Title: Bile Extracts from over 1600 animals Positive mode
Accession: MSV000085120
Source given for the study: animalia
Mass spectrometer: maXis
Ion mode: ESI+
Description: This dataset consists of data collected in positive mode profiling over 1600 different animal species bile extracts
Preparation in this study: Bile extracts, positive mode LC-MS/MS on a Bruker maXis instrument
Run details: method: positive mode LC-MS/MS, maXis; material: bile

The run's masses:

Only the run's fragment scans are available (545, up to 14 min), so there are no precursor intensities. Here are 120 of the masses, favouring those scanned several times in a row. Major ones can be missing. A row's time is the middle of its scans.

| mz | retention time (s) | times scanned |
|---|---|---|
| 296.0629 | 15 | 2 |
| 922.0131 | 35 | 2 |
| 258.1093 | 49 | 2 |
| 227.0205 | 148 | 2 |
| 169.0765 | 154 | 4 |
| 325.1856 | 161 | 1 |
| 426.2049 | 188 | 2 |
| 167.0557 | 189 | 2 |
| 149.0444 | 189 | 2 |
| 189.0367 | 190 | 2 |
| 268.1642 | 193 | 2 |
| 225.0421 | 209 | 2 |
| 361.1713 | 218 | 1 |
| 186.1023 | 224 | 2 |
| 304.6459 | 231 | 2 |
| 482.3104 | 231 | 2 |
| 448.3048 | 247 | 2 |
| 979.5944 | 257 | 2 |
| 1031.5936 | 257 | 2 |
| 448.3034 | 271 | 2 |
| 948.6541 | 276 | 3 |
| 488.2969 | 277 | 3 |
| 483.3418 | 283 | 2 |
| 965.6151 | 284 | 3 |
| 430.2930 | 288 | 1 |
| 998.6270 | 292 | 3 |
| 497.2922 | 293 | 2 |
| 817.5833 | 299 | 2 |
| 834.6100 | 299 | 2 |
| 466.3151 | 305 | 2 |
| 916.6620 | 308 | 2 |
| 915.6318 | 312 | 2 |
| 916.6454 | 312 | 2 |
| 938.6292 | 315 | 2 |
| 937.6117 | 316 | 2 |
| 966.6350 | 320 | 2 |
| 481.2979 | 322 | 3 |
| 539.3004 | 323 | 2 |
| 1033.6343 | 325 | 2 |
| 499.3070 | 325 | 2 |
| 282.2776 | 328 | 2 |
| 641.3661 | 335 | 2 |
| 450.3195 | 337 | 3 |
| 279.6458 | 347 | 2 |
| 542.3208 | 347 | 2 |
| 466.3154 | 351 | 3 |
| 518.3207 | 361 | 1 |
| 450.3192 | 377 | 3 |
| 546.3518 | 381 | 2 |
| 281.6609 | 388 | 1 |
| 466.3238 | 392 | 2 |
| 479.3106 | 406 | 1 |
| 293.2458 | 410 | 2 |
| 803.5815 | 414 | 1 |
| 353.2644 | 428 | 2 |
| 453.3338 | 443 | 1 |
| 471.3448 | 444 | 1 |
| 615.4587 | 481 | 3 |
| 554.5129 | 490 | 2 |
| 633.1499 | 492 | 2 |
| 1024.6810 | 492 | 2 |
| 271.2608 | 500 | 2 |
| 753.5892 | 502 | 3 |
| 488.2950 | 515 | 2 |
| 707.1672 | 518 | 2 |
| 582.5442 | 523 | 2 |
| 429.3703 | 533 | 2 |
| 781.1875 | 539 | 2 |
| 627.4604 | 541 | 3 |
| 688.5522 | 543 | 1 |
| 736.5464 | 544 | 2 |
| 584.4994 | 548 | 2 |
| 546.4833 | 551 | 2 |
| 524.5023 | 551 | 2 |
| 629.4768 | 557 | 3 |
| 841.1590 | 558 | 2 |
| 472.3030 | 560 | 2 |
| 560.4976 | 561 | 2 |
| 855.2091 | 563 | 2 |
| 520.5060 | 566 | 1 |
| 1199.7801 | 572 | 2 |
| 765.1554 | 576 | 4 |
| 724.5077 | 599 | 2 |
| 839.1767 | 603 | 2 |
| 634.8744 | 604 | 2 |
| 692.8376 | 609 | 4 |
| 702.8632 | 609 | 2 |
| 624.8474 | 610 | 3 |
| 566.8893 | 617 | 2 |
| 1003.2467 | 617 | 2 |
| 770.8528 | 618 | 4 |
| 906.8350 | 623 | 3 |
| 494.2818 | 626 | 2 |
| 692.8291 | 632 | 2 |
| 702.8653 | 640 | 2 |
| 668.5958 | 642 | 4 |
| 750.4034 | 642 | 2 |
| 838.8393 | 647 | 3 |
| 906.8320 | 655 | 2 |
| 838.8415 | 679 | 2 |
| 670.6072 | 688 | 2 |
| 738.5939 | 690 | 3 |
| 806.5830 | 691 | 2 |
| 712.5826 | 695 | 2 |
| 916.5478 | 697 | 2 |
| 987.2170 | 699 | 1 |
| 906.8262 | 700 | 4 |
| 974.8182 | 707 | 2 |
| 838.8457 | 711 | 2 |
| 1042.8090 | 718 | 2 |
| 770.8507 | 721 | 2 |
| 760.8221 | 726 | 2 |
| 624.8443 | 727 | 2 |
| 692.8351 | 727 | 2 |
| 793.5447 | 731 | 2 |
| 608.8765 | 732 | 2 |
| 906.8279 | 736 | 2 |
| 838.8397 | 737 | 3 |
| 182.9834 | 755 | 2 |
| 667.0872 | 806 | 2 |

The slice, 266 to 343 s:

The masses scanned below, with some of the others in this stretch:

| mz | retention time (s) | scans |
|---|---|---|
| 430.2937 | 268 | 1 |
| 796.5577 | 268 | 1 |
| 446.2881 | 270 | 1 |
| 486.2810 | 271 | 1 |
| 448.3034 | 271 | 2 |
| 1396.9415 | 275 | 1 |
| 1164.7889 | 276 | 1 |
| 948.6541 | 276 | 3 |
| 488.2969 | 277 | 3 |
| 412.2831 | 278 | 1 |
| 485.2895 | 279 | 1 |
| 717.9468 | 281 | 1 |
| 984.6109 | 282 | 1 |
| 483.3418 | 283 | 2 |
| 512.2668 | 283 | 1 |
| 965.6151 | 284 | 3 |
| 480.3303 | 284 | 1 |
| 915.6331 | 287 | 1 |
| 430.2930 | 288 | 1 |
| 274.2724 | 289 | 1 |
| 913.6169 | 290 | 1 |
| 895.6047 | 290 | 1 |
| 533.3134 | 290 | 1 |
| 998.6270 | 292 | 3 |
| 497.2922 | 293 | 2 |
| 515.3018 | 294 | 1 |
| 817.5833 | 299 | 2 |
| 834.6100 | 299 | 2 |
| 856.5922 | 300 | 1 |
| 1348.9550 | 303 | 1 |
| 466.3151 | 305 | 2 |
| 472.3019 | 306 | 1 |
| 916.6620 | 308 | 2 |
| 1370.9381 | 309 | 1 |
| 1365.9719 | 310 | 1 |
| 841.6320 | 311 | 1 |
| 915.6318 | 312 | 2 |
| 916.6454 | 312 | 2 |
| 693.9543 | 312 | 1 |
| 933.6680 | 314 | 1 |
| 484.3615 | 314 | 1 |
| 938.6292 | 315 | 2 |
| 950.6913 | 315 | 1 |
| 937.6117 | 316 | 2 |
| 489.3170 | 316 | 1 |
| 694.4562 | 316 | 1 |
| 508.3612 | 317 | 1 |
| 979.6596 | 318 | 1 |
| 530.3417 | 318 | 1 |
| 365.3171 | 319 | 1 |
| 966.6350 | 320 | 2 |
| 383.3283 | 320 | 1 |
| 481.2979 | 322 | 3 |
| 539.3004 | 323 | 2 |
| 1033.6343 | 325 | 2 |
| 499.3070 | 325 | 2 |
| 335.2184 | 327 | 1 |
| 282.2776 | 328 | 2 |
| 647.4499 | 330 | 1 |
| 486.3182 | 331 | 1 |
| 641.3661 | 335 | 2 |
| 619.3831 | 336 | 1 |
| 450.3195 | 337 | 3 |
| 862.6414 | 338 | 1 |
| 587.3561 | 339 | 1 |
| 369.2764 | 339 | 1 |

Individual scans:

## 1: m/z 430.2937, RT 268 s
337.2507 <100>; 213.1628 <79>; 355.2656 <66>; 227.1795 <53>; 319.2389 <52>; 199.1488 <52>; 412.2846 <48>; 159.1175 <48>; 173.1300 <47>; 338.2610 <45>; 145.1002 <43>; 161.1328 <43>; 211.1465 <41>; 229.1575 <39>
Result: Likely formula C26H43NO6 ([M+H-2H2O]+, ion C26H40NO4+). Class: Steroids and steroid derivatives.
Possible structures for C26H43NO6 [M+H-2H2O]+ (probability): glycohyocholic acid, CC(CCC(=O)NCC(=O)O)C1CCC2C3C(O)C(O)C4CC(O)CCC4(C)C3CCC12C 12%; CC(CCC(=O)NCC(=O)O)C1CCC2C3C(O)CC4CC(O)CCC4(CO)C3CCC12C (in silico) 10%; CC(CCC(=O)NCC(=O)O)C1CCC2C3C(O)CC4CC(O)CCC4(C)C3CCC12CO (in silico) 6%; none of these 72%
Fragment ions: 412.2846 = C26H38NO3+; 337.2507 = C24H33O+; 319.2389 = C24H31+; 229.1575 = C16H21O+; 227.1795 = C17H23+; 213.1628 = C16H21+; 211.1465 = C16H19+; 199.1488 = C15H19+; 161.1328 = C12H17+; 159.1175 = C12H15+; 145.1002 = C11H13+

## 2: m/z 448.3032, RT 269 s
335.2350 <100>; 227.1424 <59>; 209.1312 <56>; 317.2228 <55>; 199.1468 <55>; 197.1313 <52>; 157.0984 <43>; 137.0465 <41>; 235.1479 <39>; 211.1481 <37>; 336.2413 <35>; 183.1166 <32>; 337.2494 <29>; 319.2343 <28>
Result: Best ion formula, uncertain: C26H42NO5+.
Fragment ions: 337.2494 = C24H33O+; 335.2350 = C24H31O+; 317.2228 = C24H29+; 235.1479 = C18H19+; 227.1424 = C16H19O+; 211.1481 = C16H19+; 209.1312 = C16H17+; 199.1468 = C15H19+; 197.1313 = C15H17+; 183.1166 = C14H15+

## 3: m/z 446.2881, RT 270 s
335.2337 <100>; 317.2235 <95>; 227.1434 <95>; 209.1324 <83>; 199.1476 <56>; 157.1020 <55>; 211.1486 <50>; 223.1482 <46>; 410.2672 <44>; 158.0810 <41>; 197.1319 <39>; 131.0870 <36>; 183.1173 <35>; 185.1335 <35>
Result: Tentatively 7-oxo-glycodeoxycholate, CC(CCC(=O)NCC(=O)O)C1CCC2C3C(=O)CC4CC(O)CCC4(C)C3CC(O)C12C (C26H41NO6, [M+H-H2O]+). Class: Steroids and steroid derivatives.
Possible structures for C26H41NO6 [M+H-H2O]+ (probability): 7-oxo-glycodeoxycholate, CC(CCC(=O)NCC(=O)O)C1CCC2C3C(=O)CC4CC(O)CCC4(C)C3CC(O)C12C 52%; none of these 48%
Fragment ions: 410.2672 = C26H36NO3+; 335.2337 = C24H31O+; 317.2235 = C24H29+; 227.1434 = C16H19O+; 223.1482 = C17H19+; 211.1486 = C16H19+; 209.1324 = C16H17+; 199.1476 = C15H19+; 197.1319 = C15H17+; 185.1335 = C14H17+; 183.1173 = C14H15+; 158.0810 = C7H12NO3+; 157.1020 = C12H13+

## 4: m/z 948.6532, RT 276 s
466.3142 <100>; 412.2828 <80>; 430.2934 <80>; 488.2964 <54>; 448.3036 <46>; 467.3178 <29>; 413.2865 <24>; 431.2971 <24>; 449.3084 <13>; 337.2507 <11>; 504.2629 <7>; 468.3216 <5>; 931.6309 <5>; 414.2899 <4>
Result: Best ion formula, uncertain: C52H90N3O12+. This ion alone may not settle the call.
Fragment ions: 931.6309 = C52H87N2O12+

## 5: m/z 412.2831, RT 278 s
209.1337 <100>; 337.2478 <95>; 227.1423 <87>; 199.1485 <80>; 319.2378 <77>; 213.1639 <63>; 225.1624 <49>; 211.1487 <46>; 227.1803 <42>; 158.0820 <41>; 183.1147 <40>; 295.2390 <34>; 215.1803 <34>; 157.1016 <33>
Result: Fragments with one fitting formula: 157.1016 C12H13+.

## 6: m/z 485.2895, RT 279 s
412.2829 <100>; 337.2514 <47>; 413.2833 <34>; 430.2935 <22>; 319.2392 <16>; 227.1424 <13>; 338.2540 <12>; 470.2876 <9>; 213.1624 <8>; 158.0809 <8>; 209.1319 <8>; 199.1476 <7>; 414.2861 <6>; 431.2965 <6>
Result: Best ion formula, uncertain: C27H42NaO6+. This ion alone may not settle the call.
Fragment ions: 227.1424 = C16H19O+; 209.1319 = C16H17+; 199.1476 = C15H19+

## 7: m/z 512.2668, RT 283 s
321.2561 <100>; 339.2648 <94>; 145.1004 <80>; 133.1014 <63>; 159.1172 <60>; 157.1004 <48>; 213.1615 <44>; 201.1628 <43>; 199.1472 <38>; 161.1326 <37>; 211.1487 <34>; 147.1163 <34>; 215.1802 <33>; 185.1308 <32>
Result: Best ion formula, uncertain: C26H42NO7S+.
Possible structures for C26H41NO7S [M+H]+ (probability): CC(CCC(=O)NCC(=O)O)C1CCC2C3CC=C4CC(OS(=O)(=O)O)CCC4(C)C3CCC12C 13%; none of these 87%
Fragment ions: 339.2648 = C24H35O+; 321.2561 = C24H33+; 215.1802 = C16H23+; 213.1615 = C16H21+; 211.1487 = C16H19+; 201.1628 = C15H21+; 199.1472 = C15H19+; 185.1308 = C14H17+; 161.1326 = C12H17+; 159.1172 = C12H15+; 157.1004 = C12H13+; 147.1163 = C11H15+; 145.1004 = C11H13+; 133.1014 = C10H13+

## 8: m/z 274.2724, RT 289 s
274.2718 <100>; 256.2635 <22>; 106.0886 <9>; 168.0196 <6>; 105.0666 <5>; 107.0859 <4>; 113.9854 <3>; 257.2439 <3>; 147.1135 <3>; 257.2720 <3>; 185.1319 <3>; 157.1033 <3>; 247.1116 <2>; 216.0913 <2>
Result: Best ion formula, uncertain: C16H36NO2+.

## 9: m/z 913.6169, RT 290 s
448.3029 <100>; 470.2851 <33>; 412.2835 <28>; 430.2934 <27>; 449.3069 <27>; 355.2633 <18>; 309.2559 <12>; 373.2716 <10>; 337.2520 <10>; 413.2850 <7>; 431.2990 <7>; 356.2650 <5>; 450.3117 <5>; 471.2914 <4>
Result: Best ion formula, uncertain: C52H85N2O11+. This scan alone may not settle the call.
Possible structures for C52H84N2O11 [M+H]+ (probability): CC(CCC(=O)NCC(=O)OC1CCC2(C)C(C1)CC(O)C1C2CC(O)C2(C)C(C(C)CCC(=O)NCC(=O)O)CCC12)C1CCC2C3C(O)CC4CC(O)CCC4(C)C3CC(O)C12C 25%; CC(CCC(=O)NCC(=O)OC1CC2C(C(O)CC3CC(O)CCC32C)C2CCC(C(C)CCC(=O)C(N)C(=O)O)C12C)C1CCC2C3C(O)CC4CC(O)CCC4(C)C3CC(O)C12C 6%; none of these 69%
Fragment ions: 448.3029 = C26H42NO5+; 430.2934 = C26H40NO4+; 412.2835 = C26H38NO3+; 355.2633 = C24H35O2+; 337.2520 = C24H33O+; 309.2559 = C23H33+

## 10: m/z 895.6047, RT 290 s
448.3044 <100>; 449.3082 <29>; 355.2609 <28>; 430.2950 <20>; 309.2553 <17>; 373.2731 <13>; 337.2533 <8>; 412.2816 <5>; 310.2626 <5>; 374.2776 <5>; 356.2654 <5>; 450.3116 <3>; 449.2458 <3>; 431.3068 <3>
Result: Best ion formula, uncertain: C52H83N2O10+. Class: Steroids and steroid derivatives.
Fragment ions: 448.3044 = C26H42NO5+; 430.2950 = C26H40NO4+; 412.2816 = C26H38NO3+; 373.2731 = C24H37O3+; 337.2533 = C24H33O+

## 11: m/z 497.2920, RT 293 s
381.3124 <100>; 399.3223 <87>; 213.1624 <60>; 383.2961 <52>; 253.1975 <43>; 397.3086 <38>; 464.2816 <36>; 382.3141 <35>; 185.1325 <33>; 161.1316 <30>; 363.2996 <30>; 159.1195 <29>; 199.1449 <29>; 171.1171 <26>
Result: Composition C27H45O6S+; not identified further. Class: Steroids and steroid derivatives.
Fragment ions: 399.3223 = C27H43O2+; 397.3086 = C27H41O2+; 253.1975 = C16H29S+; 213.1624 = C16H21+; 185.1325 = C14H17+; 171.1171 = C13H15+; 161.1316 = C12H17+; 159.1195 = C9H19S+

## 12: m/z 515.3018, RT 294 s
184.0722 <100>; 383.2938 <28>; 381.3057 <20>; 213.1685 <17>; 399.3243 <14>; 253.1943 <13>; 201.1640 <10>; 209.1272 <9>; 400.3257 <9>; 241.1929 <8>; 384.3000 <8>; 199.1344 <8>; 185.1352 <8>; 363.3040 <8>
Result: No confident match or formula.

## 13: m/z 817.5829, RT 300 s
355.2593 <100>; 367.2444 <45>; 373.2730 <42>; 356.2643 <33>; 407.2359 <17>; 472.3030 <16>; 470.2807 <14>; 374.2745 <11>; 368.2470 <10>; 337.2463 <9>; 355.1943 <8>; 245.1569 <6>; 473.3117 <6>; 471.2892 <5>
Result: Best ion formula, uncertain: C48H81O10+.
Fragment ions: 473.3117 = C25H45O8+; 407.2359 = C30H31O+; 373.2730 = C24H37O3+; 355.2593 = C24H35O2+; 355.1943 = C15H31O9+

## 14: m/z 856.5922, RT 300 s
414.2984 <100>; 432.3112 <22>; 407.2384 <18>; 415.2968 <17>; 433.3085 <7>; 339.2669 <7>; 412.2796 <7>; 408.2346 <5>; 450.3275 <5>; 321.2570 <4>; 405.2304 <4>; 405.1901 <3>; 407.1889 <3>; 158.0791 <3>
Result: Composition C50H82NO10+; not identified further. Class: Steroids and steroid derivatives. This scan alone may not settle the call.
Fragment ions: 433.3085 = C30H41O2+; 432.3112 = C26H42NO4+; 415.2968 = C30H39O+; 414.2984 = C26H40NO3+; 339.2669 = C24H35O+; 321.2570 = C24H33+

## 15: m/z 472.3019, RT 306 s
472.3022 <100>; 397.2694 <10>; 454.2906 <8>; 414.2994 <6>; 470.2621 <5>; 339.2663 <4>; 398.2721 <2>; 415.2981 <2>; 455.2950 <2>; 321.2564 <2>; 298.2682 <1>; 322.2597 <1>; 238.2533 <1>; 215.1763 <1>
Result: Tentatively glycodeoxycholic acid, CC(CCC(=O)NCC(=O)O)C1CCC2C3CCC4CC(O)CCC4(C)C3CC(O)C12C (C26H43NO5, [M+Na]+). Class: Steroids and steroid derivatives.
Possible structures for C26H43NO5 [M+Na]+ (probability): glycodeoxycholic acid, CC(CCC(=O)NCC(=O)O)C1CCC2C3CCC4CC(O)CCC4(C)C3CC(O)C12C 60%; CC(CCC(=O)NCC(=O)O)C1CCC2C3C(O)CC4CCCCC4(C)C3CC(O)C12C (in silico) 3%; none of these 37%
Fragment ions: 472.3022 = C26H43NNaO5+ (precursor); 454.2906 = C26H41NNaO4+; 397.2694 = C24H38NaO3+; 322.2597 = C16H36NO5+; 238.2533 = C16H32N+

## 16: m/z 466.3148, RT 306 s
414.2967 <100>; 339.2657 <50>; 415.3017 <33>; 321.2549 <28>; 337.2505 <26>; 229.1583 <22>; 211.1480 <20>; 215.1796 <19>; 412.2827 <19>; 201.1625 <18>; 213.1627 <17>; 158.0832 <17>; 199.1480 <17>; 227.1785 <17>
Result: Likely glycocholic acid, CC(CCC(=O)NCC(=O)O)C1CCC2C3C(O)CC4CC(O)CCC4(C)C3CC(O)C12C or a close isomer (C26H43NO6, [M+H]+).
Fragment ions: 412.2827 = C26H38NO3+; 339.2657 = C24H35O+; 337.2505 = C24H33O+; 321.2549 = C24H33+; 229.1583 = C16H21O+; 227.1785 = C17H23+; 215.1796 = C16H23+; 213.1627 = C16H21+; 211.1480 = C16H19+; 201.1625 = C15H21+; 199.1480 = C15H19+

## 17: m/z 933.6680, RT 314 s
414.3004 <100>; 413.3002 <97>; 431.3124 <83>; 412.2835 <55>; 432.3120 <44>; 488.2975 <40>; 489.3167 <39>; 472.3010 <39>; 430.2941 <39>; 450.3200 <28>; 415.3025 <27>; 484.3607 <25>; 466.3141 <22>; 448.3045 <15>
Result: Composition C54H93O12+; not identified further. This scan alone may not settle the call.
Fragment ions: 431.3124 = C27H43O4+

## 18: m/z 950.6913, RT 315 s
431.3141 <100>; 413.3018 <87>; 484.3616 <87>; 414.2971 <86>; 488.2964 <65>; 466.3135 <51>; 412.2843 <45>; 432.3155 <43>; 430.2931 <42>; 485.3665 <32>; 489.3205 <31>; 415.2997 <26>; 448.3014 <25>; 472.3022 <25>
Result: Likely CC(CCC(O)C(C)C(=O)O)C1CCC2C3C(O)CC4CC(O)CCC4(C)C3CC(O)C12C or a close isomer (C27H46O6, [2M+NH4]+). Class: Steroids and steroid derivatives. This ion alone may not settle the call.
Fragment ions: 489.3205 = C29H45O6+; 484.3616 = C27H50NO6+; 431.3141 = C27H43O4+; 430.2931 = C26H40NO4+; 414.2971 = C26H40NO3+; 413.3018 = C27H41O3+; 412.2843 = C26H38NO3+

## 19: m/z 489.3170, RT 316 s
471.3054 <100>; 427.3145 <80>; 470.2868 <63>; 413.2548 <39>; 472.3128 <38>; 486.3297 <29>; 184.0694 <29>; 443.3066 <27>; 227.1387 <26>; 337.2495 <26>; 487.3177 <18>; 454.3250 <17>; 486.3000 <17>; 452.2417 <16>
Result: Elutes with scan 18, and the two masses fit one molecule, C27H46O6, as [2M+NH4]+ there and [M+Na]+ here. The ion is then C27H46NaO6+.

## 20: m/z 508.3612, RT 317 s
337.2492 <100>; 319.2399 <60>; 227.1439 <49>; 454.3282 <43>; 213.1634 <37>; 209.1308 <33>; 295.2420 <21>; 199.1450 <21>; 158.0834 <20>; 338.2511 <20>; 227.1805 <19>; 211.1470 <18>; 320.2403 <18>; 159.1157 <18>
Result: Composition C29H50NO6+; not identified further. Class: Steroids and steroid derivatives.
Fragment ions: 454.3282 = C29H44NO3+; 227.1805 = C17H23+; 227.1439 = C16H19O+; 213.1634 = C16H21+; 211.1470 = C16H19+; 209.1308 = C16H17+; 159.1157 = C12H15+

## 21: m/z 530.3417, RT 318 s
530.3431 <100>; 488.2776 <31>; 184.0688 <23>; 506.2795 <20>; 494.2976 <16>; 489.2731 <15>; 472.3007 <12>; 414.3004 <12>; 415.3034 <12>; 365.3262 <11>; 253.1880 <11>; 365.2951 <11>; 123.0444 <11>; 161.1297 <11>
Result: Best ion formula, uncertain: C29H49NNaO6+. This scan alone may not settle the call.

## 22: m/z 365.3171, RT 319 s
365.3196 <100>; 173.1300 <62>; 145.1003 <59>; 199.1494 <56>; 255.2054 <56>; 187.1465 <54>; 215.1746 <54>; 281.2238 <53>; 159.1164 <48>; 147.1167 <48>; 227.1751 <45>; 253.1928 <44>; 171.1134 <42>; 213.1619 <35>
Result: Best ion formula, uncertain: C27H41+.
Fragment ions: 365.3196 = C27H41+ (precursor); 281.2238 = C21H29+; 253.1928 = C19H25+; 213.1619 = C16H21+; 199.1494 = C15H19+; 187.1465 = C14H19+; 159.1164 = C12H15+; 147.1167 = C11H15+; 145.1003 = C11H13+

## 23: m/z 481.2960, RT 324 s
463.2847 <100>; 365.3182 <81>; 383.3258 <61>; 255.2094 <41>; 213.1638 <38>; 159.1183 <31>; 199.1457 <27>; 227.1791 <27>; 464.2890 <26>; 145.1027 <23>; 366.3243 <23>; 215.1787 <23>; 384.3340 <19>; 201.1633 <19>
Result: Composition C27H45O5S+; not identified further. This scan alone may not settle the call.

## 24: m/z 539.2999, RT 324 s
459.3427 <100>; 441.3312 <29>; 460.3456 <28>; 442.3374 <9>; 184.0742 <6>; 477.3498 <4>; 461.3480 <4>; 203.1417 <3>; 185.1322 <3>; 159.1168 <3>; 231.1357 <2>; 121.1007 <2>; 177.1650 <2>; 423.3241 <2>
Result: Likely formula C27H48O7S ([M+Na]+, ion C27H48NaO7S+).
Fragment ions: 459.3427 = C27H48NaO4+; 441.3312 = C27H46NaO3+

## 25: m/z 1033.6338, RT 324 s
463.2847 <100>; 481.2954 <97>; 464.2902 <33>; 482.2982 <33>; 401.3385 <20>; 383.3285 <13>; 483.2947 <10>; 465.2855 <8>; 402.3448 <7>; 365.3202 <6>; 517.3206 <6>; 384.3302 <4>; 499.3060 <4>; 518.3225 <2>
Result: Best ion formula, uncertain: C54H97O14S2+. Class: Steroids and steroid derivatives.
Fragment ions: 401.3385 = C27H45O2+; 383.3285 = C27H43O+

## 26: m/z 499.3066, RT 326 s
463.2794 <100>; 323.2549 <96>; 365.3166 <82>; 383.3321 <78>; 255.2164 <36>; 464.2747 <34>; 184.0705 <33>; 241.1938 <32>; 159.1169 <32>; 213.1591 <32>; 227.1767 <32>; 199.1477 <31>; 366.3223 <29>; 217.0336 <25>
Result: Fragments with one fitting formula: 159.1169 C12H15+.

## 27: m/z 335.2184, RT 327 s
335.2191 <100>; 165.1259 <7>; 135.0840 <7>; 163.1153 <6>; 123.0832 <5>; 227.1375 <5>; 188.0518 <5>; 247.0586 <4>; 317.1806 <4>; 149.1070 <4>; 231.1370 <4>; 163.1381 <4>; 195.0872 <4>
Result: Best ion formula, uncertain: C20H31O4+. This scan alone may not settle the call.

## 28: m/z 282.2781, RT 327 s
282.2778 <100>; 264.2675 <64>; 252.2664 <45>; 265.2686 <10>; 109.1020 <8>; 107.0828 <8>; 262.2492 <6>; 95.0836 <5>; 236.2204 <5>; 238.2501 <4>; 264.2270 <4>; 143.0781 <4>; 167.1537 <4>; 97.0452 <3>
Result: Likely formula C18H35NO ([M+H]+, ion C18H36NO+). This scan alone may not settle the call.
Fragment ions: 282.2778 = C18H36NO+ (precursor); 264.2675 = C18H34N+; 252.2664 = C17H34N+; 109.1020 = C8H13+

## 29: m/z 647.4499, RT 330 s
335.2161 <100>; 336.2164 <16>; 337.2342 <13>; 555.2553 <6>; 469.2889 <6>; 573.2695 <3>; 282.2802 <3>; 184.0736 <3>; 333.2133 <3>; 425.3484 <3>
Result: Best ion formula, uncertain: C36H64NaO8+.
Fragment ions: 335.2161 = C18H32NaO4+

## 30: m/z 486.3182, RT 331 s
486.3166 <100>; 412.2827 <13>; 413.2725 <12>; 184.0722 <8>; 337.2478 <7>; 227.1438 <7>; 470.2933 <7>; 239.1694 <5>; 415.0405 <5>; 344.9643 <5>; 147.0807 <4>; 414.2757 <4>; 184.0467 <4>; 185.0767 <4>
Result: Best ion formula, uncertain: C22H49NO8P+. This ion alone may not settle the call.

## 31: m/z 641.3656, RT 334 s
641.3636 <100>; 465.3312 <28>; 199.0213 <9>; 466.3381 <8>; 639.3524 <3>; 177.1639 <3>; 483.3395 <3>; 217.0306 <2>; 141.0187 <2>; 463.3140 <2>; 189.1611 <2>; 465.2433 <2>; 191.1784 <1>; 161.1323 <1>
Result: Likely formula C35H54O9 ([M+Na]+, ion C35H54NaO9+).
Possible structures for C35H54O9 [M+Na]+ (probability): CC1(C)CCC2C(=O)CC3(C)C(=CCC4C5(C)CCC(OC6OC(C(=O)O)C(O)C(O)C6O)C(C)(CO)C5CCC43C)C2C1 21%; CC1(C)CCC2(O)C(=O)CC3(C)C(=CCC4C5(C)CCC(OC6OC(C(=O)O)C(O)C(O)C6O)C(C)(C)C5CCC43C)C2C1 14%; none of these 65%
Fragment ions: 641.3636 = C35H54NaO9+ (precursor); 483.3395 = C29H48NaO4+; 465.3312 = C29H46NaO3+; 463.3140 = C29H44NaO3+; 217.0306 = C6H10NaO7+; 199.0213 = C6H8NaO6+; 191.1784 = C14H23+; 177.1639 = C13H21+; 161.1323 = C12H17+; 141.0187 = C6H5O4+

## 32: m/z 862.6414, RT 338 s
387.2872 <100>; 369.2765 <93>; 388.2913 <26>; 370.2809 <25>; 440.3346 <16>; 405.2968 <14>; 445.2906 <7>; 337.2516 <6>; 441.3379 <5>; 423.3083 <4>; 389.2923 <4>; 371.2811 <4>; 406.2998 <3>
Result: Best ion formula, uncertain: C50H88NO10+. This ion alone may not settle the call.
Fragment ions: 440.3346 = C25H46NO5+; 423.3083 = C25H43O5+; 405.2968 = C25H41O4+; 387.2872 = C25H39O3+; 369.2765 = C25H37O2+; 337.2516 = C24H33O+

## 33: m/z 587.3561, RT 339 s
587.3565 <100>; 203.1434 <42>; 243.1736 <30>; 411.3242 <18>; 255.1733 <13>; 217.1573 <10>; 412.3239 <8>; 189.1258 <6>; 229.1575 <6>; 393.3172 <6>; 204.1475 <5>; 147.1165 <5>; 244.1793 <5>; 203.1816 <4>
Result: Best ion formula, uncertain: C34H51O8+.
Fragment ions: 587.3565 = C34H51O8+ (precursor); 411.3242 = C28H43O2+; 255.1733 = C18H23O+; 243.1736 = C17H23O+; 229.1575 = C16H21O+; 217.1573 = C15H21O+; 203.1434 = C14H19O+; 189.1258 = C13H17O+; 147.1165 = C11H15+

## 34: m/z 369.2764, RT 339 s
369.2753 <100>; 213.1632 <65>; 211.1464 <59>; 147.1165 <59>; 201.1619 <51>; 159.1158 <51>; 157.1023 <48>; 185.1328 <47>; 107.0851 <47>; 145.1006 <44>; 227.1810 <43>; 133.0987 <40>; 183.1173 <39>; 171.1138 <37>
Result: Likely formula C25H40O4 ([M+H-2H2O]+, ion C25H37O2+).
Fragment ions: 369.2753 = C25H37O2+ (precursor); 213.1632 = C16H21+; 211.1464 = C16H19+; 201.1619 = C15H21+; 185.1328 = C14H17+; 183.1173 = C14H15+; 159.1158 = C12H15+; 147.1165 = C11H15+; 145.1006 = C11H13+; 107.0851 = C8H11+

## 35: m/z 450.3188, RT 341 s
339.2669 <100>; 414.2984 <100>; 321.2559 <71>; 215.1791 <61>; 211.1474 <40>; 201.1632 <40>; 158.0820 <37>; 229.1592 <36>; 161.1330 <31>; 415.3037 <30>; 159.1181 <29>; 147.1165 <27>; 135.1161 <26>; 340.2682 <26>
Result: Likely Glycoursodeoxycholic acid, CC(CCC(=O)NCC(=O)O)C1CCC2C3C(O)CC4CC(O)CCC4(C)C3CCC12C (C26H43NO5, [M+H]+). This scan alone may not settle the call.
Possible structures for C26H43NO5 [M+H]+ (probability): Glycoursodeoxycholic acid, CC(CCC(=O)NCC(=O)O)C1CCC2C3C(O)CC4CC(O)CCC4(C)C3CCC12C 78%; glycodeoxycholic acid, CC(CCC(=O)NCC(=O)O)C1CCC2C3CCC4CC(O)CCC4(C)C3CC(O)C12C 3%; none of these 19%
Fragment ions: 414.2984 = C26H40NO3+; 339.2669 = C24H35O+; 321.2559 = C24H33+; 229.1592 = C16H21O+; 215.1791 = C16H23+; 211.1474 = C16H19+; 201.1632 = C15H21+; 161.1330 = C12H17+; 158.0820 = C7H12NO3+ (*C(C)CCC(=O)NCC(=O)O); 147.1165 = C11H15+; 135.1161 = C10H15+

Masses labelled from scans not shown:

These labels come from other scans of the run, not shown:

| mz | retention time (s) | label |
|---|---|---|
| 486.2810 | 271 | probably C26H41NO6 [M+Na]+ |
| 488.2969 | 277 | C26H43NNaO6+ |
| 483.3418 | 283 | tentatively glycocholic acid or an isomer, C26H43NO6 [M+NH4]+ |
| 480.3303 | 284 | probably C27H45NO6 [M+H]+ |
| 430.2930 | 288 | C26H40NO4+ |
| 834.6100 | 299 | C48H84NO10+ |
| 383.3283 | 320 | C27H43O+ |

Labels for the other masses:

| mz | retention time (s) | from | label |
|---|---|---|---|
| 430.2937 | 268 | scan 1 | probably C26H43NO6 [M+H-2H2O]+ |
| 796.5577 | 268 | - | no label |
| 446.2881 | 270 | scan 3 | tentatively 7-oxo-glycodeoxycholate, C26H41NO6 [M+H-H2O]+ |
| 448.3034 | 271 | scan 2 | tentatively C26H42NO5+ |
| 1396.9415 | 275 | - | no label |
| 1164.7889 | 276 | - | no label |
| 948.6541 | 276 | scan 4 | tentatively C52H90N3O12+ |
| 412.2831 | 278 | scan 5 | no label |
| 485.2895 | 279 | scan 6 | tentatively C27H42NaO6+ |
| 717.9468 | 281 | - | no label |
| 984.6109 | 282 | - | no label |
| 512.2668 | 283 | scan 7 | tentatively C26H42NO7S+ |
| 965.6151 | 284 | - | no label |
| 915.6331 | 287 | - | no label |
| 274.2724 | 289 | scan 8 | tentatively C16H36NO2+ |
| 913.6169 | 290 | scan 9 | tentatively C52H85N2O11+ |
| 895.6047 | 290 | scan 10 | tentatively C52H83N2O10+ |
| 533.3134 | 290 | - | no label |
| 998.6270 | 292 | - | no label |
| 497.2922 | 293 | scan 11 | C27H45O6S+ |
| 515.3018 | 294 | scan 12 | no label |
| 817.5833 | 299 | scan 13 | tentatively C48H81O10+ |
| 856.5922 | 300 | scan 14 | probably C50H82NO10+ |
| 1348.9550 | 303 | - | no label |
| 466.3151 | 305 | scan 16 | likely glycocholic acid or an isomer, C26H43NO6 [M+H]+ |
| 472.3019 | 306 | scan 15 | tentatively glycodeoxycholic acid, C26H43NO5 [M+Na]+ |
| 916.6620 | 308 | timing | probably [2M+NH4]+ of the molecule that gives 472.3019 (tentatively glycodeoxycholic acid) |
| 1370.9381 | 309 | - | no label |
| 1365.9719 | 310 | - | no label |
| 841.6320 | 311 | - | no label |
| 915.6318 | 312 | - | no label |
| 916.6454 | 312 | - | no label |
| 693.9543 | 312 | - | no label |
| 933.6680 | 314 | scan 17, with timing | probably [2M+H]+ of the molecule that gives 950.6913 (C27H46O6) |
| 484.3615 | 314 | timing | probably [M+NH4]+ of the molecule that gives 950.6913 (C27H46O6) |
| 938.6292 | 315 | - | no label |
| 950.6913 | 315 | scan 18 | likely CC(CCC(O)C(C)C(=O)O)C1CCC2C3C(O)CC4CC(O)CCC4(C)C3CC(O)C12C or an isomer, C27H46O6 [2M+NH4]+ |
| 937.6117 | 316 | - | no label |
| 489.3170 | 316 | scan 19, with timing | probably [M+Na]+ of the molecule that gives 950.6913 (C27H46O6) |
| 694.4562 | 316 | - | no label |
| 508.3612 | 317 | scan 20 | C29H50NO6+ |
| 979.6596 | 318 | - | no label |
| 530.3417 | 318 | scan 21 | tentatively C29H49NNaO6+ |
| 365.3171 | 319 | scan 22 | tentatively C27H41+ |
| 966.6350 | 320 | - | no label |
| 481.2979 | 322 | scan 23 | probably C27H45O5S+ |
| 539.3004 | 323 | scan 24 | probably C27H48O7S [M+Na]+ |
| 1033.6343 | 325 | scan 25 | tentatively C54H97O14S2+ |
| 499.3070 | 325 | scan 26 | no label |
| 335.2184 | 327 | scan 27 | tentatively C20H31O4+ |
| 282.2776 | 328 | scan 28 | probably C18H35NO [M+H]+ |
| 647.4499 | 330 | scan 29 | tentatively C36H64NaO8+ |
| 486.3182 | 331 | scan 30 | tentatively C22H49NO8P+ |
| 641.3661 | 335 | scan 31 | probably C35H54O9 [M+Na]+ |
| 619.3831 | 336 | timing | probably [M+H]+ of the molecule that gives 641.3661 (C35H54O9) |
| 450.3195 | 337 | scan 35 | likely Glycoursodeoxycholic acid, C26H43NO5 [M+H]+ |
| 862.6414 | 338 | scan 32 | tentatively C50H88NO10+ |
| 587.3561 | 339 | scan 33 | tentatively C34H51O8+ |
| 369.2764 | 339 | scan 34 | probably C25H40O4 [M+H-2H2O]+ |

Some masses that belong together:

- At 306 s, 2 masses probably come from one molecule, tentatively glycodeoxycholic acid (C26H43NO5): 472.3019 [M+Na]+ and 916.6620 [2M+NH4]+.
- At 315 s, 4 masses probably come from one molecule, likely CC(CCC(O)C(C)C(=O)O)C1CCC2C3C(O)CC4CC(O)CCC4(C)C3CC(O)C12C or an isomer (C27H46O6): 950.6913 [2M+NH4]+, 489.3170 [M+Na]+, 484.3615 [M+NH4]+ and 933.6680 [2M+H]+.
- At 335 s, 2 masses probably come from one molecule, C35H54O9: 641.3661 [M+Na]+ and 619.3831 [M+H]+.